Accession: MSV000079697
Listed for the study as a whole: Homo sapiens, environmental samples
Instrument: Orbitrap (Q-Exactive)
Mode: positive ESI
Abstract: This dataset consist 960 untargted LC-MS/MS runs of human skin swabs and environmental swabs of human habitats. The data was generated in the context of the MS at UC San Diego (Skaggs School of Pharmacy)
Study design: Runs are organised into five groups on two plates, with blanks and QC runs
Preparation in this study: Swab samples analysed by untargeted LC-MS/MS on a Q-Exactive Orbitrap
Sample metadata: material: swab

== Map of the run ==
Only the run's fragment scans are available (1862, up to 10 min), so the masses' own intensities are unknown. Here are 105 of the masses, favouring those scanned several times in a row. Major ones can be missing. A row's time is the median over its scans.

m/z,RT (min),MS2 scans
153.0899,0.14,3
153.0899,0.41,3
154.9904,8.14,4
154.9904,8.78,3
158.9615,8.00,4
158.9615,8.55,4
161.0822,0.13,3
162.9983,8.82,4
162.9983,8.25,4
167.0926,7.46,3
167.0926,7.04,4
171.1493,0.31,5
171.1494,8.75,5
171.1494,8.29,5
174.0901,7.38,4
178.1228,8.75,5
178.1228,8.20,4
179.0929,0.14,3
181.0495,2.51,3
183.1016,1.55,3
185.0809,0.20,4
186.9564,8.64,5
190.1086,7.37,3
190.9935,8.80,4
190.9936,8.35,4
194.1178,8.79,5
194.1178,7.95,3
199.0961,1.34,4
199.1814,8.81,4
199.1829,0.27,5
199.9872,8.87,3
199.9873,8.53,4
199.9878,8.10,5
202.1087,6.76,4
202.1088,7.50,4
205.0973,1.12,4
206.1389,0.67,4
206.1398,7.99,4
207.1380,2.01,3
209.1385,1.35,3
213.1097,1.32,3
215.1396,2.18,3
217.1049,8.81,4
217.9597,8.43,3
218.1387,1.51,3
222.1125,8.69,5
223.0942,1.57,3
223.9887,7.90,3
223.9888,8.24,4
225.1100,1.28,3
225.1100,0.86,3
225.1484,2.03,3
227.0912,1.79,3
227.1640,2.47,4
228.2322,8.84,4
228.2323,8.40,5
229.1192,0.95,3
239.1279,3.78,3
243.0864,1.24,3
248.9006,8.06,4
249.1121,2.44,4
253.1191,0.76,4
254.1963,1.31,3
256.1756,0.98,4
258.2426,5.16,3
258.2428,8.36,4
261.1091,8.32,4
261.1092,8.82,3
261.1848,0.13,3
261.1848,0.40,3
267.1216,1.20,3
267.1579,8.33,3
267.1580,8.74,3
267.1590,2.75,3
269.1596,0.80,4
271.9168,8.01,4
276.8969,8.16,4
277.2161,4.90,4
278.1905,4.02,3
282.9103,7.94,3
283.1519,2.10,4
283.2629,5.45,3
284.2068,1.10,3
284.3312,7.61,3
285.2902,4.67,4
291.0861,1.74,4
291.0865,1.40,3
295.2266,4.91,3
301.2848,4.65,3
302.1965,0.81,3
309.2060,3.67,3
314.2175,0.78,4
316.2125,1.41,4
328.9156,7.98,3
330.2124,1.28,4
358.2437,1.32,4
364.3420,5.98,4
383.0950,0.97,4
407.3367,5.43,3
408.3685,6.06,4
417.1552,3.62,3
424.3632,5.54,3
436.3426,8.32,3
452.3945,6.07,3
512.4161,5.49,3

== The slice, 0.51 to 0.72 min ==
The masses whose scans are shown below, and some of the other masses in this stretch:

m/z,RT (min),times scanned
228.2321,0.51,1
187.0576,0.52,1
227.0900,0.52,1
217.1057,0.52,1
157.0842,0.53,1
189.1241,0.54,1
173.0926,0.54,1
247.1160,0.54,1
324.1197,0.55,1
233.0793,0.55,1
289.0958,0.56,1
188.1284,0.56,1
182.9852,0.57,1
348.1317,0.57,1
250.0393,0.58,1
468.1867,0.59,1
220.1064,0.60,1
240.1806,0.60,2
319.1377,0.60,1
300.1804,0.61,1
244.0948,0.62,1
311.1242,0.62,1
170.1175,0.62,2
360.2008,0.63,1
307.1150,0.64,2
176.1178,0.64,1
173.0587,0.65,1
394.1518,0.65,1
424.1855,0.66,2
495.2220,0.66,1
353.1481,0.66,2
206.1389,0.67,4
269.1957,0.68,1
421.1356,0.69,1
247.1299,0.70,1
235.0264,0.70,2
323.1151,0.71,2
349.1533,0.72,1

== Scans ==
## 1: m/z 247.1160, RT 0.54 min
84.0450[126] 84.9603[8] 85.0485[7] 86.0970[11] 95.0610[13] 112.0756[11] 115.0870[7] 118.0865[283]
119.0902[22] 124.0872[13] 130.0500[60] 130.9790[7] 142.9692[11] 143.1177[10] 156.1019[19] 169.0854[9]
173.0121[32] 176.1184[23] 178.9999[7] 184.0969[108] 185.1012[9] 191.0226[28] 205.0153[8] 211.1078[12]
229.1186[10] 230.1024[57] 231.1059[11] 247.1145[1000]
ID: Ion formula probably C9H20NaO6+. A better scan would help confirm this.

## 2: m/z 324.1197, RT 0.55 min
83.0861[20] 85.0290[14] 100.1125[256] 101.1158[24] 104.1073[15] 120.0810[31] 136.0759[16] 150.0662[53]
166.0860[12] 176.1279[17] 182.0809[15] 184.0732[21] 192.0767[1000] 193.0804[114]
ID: Candidate ion formulas, none certain: C14H18N3O6+ 0.28. Precursor loses C5H8O4 to 192.0767. Small ions: 100.1125 C6H14N+.

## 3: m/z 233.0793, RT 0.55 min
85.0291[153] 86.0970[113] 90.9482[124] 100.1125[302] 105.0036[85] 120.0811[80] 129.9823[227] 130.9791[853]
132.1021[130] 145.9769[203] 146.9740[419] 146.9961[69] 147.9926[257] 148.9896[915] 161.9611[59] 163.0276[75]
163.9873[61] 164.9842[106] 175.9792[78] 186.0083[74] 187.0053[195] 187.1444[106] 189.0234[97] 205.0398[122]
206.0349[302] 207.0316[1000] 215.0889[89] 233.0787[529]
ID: Small ions: 100.1125 C6H14N+, 86.0970 C5H12N+, 85.0291 C4H5O2+.

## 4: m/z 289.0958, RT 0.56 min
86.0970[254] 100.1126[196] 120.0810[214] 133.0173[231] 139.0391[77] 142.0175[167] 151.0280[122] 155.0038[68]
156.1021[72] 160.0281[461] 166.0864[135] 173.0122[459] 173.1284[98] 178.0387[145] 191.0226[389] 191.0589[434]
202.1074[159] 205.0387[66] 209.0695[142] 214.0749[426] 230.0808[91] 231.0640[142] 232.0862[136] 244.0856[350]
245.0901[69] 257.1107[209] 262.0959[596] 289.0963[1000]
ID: Small ions: 156.1021 C8H14NO2+, 139.0391 C7H7O3+, 120.0810 C8H10N+, 100.1126 C6H14N+, 86.0970 C5H12N+.

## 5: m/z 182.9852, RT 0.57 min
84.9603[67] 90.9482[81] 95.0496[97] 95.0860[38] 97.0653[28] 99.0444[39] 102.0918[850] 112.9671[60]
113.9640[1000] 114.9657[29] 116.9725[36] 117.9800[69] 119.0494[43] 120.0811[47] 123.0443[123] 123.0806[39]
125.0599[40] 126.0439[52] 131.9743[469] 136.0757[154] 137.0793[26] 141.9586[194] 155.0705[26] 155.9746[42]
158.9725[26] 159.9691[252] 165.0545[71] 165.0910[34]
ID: Reads as iron adduct ion (FeC5H7N2O2+).

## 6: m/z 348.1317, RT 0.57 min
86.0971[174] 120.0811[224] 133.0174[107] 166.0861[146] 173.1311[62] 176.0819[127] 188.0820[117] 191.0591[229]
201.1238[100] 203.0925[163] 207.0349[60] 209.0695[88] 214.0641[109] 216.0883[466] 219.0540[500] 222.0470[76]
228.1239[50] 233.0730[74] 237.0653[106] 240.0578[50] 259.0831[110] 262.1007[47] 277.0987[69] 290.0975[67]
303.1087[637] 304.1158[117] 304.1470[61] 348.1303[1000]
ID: Likely Kinetin Riboside, OCC1OC(n2cnc3c(NCc4ccco4)ncnc32)C(O)C1O or a close isomer (C15H17N5O5, [M+H]+). A better scan would help confirm this.
Possible structures for C15H17N5O5 [M+H]+ (probability):
- 0.38 Kinetin Riboside, OCC1OC(n2cnc3c(NCc4ccco4)ncnc32)C(O)C1O
- 0.62 something else

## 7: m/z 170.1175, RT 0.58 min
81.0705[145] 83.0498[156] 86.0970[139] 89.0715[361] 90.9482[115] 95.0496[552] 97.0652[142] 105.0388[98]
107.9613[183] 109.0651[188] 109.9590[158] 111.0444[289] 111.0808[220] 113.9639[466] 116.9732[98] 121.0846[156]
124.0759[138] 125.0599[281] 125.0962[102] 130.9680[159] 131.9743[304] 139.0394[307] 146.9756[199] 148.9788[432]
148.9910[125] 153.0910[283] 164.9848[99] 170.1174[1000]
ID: Assigned ions: 111.0444 C6H7O2+, 95.0496 C6H7O+. The ion is C9H16NO2+. Possibly formed in the source.

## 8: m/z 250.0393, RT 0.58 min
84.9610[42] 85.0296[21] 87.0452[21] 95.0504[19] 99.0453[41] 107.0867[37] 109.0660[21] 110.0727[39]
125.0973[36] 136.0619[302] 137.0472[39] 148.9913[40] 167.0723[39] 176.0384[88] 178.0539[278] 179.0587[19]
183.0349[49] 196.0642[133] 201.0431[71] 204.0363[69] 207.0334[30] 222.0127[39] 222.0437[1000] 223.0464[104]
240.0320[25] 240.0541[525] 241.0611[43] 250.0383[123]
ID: Reads as calcium adduct ion (CaC10H12NO4+).

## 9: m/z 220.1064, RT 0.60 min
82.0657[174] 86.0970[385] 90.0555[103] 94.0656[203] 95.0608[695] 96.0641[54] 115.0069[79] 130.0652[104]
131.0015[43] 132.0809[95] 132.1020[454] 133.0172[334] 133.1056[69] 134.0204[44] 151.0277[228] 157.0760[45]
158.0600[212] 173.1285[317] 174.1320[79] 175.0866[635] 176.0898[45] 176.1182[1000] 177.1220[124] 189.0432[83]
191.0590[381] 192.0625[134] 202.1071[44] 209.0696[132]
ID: Small ions: 130.0652 C9H8N+, 95.0608 C5H7N2+, 94.0656 C6H8N+, 86.0970 C5H12N+, 82.0657 C5H8N+.

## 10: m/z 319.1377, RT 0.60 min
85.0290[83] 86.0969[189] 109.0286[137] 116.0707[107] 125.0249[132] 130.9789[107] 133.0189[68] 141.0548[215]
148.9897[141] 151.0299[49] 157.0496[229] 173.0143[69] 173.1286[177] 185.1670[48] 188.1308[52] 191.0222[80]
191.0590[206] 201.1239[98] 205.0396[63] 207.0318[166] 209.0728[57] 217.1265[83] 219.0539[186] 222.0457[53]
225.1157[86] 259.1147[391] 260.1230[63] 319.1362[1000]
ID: Small ions: 173.1286 C8H17N2O2+, 141.0548 C7H9O3+, 116.0707 C5H10NO2+, 109.0286 C6H5O2+, 86.0969 C5H12N+.

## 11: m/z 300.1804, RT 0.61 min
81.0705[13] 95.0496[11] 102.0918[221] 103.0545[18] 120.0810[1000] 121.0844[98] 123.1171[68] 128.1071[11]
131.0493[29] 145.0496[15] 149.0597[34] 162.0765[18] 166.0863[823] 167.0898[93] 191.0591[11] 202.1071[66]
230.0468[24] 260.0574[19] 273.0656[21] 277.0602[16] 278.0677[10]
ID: The ion is C15H26NO5+.

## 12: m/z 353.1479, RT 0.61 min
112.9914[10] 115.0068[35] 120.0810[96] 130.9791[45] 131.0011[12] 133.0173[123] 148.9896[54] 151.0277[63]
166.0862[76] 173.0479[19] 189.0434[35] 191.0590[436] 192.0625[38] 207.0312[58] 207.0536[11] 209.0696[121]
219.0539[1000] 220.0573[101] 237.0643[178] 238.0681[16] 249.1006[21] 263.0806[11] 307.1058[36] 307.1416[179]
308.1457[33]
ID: Precursor loses CH2O2 to 307.1416. Small ions: 120.0810 C8H10N+.

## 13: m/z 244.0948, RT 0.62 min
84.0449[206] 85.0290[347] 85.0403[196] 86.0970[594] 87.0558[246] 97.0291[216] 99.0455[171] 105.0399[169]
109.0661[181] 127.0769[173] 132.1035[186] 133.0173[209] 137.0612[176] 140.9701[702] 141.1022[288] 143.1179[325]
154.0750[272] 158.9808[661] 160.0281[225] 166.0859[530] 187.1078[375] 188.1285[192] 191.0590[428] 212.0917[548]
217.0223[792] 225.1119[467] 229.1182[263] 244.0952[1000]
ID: Ion formula probably C9H19KNO4+. Another ion of the same compound would help confirm this. Some main peaks are unassigned, so the spectrum may be mixed.

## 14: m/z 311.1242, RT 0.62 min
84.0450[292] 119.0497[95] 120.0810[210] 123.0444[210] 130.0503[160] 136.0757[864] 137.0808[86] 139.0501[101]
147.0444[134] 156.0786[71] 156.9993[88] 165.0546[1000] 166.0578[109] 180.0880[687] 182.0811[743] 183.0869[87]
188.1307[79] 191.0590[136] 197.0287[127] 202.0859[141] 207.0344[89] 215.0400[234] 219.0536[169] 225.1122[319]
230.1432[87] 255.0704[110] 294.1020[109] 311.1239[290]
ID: Characteristic ions: 136.0757 tyrosine immonium. Level 3: C14H18N2O6 | [M+H]+ | Glutamyltyrosine or isomer | NC(CCC(O)=NC(Cc1ccc(O)cc1)C(=O)O)C(=O)O The isomer alpha-Glutamyl-Tyrosine (NC(CCC(=O)O)C(=O)NC(Cc1ccc(O)cc1)C(=O)O) fits about as well. (Organic acids and derivatives > Carboxylic acids and derivatives)

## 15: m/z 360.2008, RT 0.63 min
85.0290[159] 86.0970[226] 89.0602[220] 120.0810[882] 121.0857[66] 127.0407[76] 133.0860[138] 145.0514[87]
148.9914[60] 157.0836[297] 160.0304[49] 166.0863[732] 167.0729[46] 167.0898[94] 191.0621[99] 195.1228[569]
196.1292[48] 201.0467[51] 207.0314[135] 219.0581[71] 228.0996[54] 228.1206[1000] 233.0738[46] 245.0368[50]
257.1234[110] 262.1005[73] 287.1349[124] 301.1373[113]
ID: Ion formula probably C17H30NO7+. A better scan would help confirm this.

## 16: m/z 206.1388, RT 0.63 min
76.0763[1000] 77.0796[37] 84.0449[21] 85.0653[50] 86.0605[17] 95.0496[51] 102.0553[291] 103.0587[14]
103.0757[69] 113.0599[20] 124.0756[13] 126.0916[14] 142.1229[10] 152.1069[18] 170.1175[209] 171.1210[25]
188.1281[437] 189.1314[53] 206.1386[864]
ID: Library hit: Dexpanthenol; C9H19NO4; [M+H]+; CC(C)(CO)C(O)C(=O)NCCCO. (Lipids and lipid-like molecules > Fatty Acyls)

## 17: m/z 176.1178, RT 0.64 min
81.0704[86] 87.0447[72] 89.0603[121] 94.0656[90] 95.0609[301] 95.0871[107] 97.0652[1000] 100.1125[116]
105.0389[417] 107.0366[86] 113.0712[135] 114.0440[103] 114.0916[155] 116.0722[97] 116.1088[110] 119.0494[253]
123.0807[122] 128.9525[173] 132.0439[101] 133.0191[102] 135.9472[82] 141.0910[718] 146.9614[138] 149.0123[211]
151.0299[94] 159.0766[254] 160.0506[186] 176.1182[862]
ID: Ion formula probably C10H14N3+. A better scan would help confirm this. Some main peaks are unassigned, so the spectrum may be mixed.

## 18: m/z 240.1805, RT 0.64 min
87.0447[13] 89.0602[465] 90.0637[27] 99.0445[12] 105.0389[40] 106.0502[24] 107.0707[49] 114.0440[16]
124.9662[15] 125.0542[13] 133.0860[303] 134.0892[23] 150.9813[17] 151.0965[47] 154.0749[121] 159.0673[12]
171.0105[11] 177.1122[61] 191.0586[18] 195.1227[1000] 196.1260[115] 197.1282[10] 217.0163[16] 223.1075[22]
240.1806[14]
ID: Likely 3,6,9,12-Tetraoxatetradecan-1-ol, CCOCCOCCOCCOCCO (C10H22O5, [M+NH4]+). Likely class: Organooxygen compounds.
Possible structures for C10H22O5 [M+NH4]+ (probability):
- 0.72 3,6,9,12-Tetraoxatetradecan-1-ol, CCOCCOCCOCCOCCO
- 0.28 something else

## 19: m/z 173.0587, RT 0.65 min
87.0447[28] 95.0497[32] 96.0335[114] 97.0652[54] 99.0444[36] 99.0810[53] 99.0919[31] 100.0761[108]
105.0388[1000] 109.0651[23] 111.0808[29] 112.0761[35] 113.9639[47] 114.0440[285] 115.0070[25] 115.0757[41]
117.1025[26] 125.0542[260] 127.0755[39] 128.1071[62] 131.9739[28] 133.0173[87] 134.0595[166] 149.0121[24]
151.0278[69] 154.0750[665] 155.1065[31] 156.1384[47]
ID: Small ions: 100.0761 C5H10NO+, 97.0652 C6H9O+.

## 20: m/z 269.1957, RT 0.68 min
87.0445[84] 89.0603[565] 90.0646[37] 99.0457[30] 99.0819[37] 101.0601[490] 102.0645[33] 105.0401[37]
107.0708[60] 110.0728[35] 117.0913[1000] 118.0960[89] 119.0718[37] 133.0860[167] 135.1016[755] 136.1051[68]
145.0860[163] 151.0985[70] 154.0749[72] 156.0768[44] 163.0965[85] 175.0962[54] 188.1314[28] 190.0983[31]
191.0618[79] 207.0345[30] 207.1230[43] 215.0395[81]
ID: Assigned ions: 145.0860 C7H13O3+, 135.1016 C6H15O3+, 117.0913 C6H13O2+, 101.0601 C5H9O2+, 89.0603 C4H9O2+, 87.0445 C4H7O2+. The ion is C12H29O6+.

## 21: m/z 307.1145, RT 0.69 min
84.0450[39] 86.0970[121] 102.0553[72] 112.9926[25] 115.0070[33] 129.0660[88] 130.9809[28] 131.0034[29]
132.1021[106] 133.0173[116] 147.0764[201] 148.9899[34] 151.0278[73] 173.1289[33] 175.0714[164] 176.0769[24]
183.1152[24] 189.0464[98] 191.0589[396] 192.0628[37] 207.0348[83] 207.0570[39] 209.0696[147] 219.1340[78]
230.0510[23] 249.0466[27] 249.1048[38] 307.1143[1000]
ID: Precursor loses C5H8O4 to 175.0714. Small ions: 147.0764 C5H11N2O3+, 132.1021 C6H14NO2+, 129.0660 C5H9N2O2+, 102.0553 C4H8NO2+, 86.0970 C5H12N+.

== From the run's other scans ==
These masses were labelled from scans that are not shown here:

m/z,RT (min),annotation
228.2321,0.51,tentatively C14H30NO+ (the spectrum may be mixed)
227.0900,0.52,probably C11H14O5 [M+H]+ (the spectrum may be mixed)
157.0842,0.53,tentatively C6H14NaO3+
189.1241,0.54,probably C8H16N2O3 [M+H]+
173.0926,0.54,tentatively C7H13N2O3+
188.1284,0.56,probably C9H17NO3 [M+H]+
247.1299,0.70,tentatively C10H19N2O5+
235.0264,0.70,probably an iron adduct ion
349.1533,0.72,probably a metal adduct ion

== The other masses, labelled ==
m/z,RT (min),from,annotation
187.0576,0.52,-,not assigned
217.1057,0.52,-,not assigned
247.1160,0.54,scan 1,tentatively C9H20NaO6+
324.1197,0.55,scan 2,not assigned
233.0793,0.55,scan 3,not assigned
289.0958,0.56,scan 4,not assigned
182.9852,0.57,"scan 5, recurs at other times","probably an iron adduct ion (perhaps background, or a peak's tail)"
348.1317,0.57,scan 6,"likely Kinetin Riboside or an isomer, C15H17N5O5 [M+H]+"
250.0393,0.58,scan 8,probably a calcium adduct ion
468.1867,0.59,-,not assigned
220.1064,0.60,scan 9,not assigned
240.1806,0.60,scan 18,"likely 3,6,9,12-Tetraoxatetradecan-1-ol, C10H22O5 [M+NH4]+, usually a lab contaminant"
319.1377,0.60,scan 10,not assigned
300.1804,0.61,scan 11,C15H26NO5+
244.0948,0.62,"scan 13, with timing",probably [M+K]+ of the molecule that gives 206.1389 (putatively Dexpanthenol)
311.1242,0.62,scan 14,"tentatively Glutamyltyrosine or an isomer, C14H18N2O6 [M+H]+"
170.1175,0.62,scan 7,probably C9H16NO2+
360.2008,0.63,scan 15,tentatively C17H30NO7+
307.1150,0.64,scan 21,not assigned
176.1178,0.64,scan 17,tentatively C10H14N3+ (the spectrum may be mixed)
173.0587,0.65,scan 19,not assigned
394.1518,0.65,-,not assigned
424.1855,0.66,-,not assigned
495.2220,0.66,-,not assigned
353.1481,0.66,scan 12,not assigned
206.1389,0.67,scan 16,"putatively Dexpanthenol, C9H19NO4 [M+H]+"
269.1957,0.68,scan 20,C12H29O6+
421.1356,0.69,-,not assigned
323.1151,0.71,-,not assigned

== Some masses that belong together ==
- At 0.67 min, 2 masses probably come from one molecule, putatively Dexpanthenol (C9H19NO4): 206.1389 [M+H]+ and 244.0948 [M+K]+.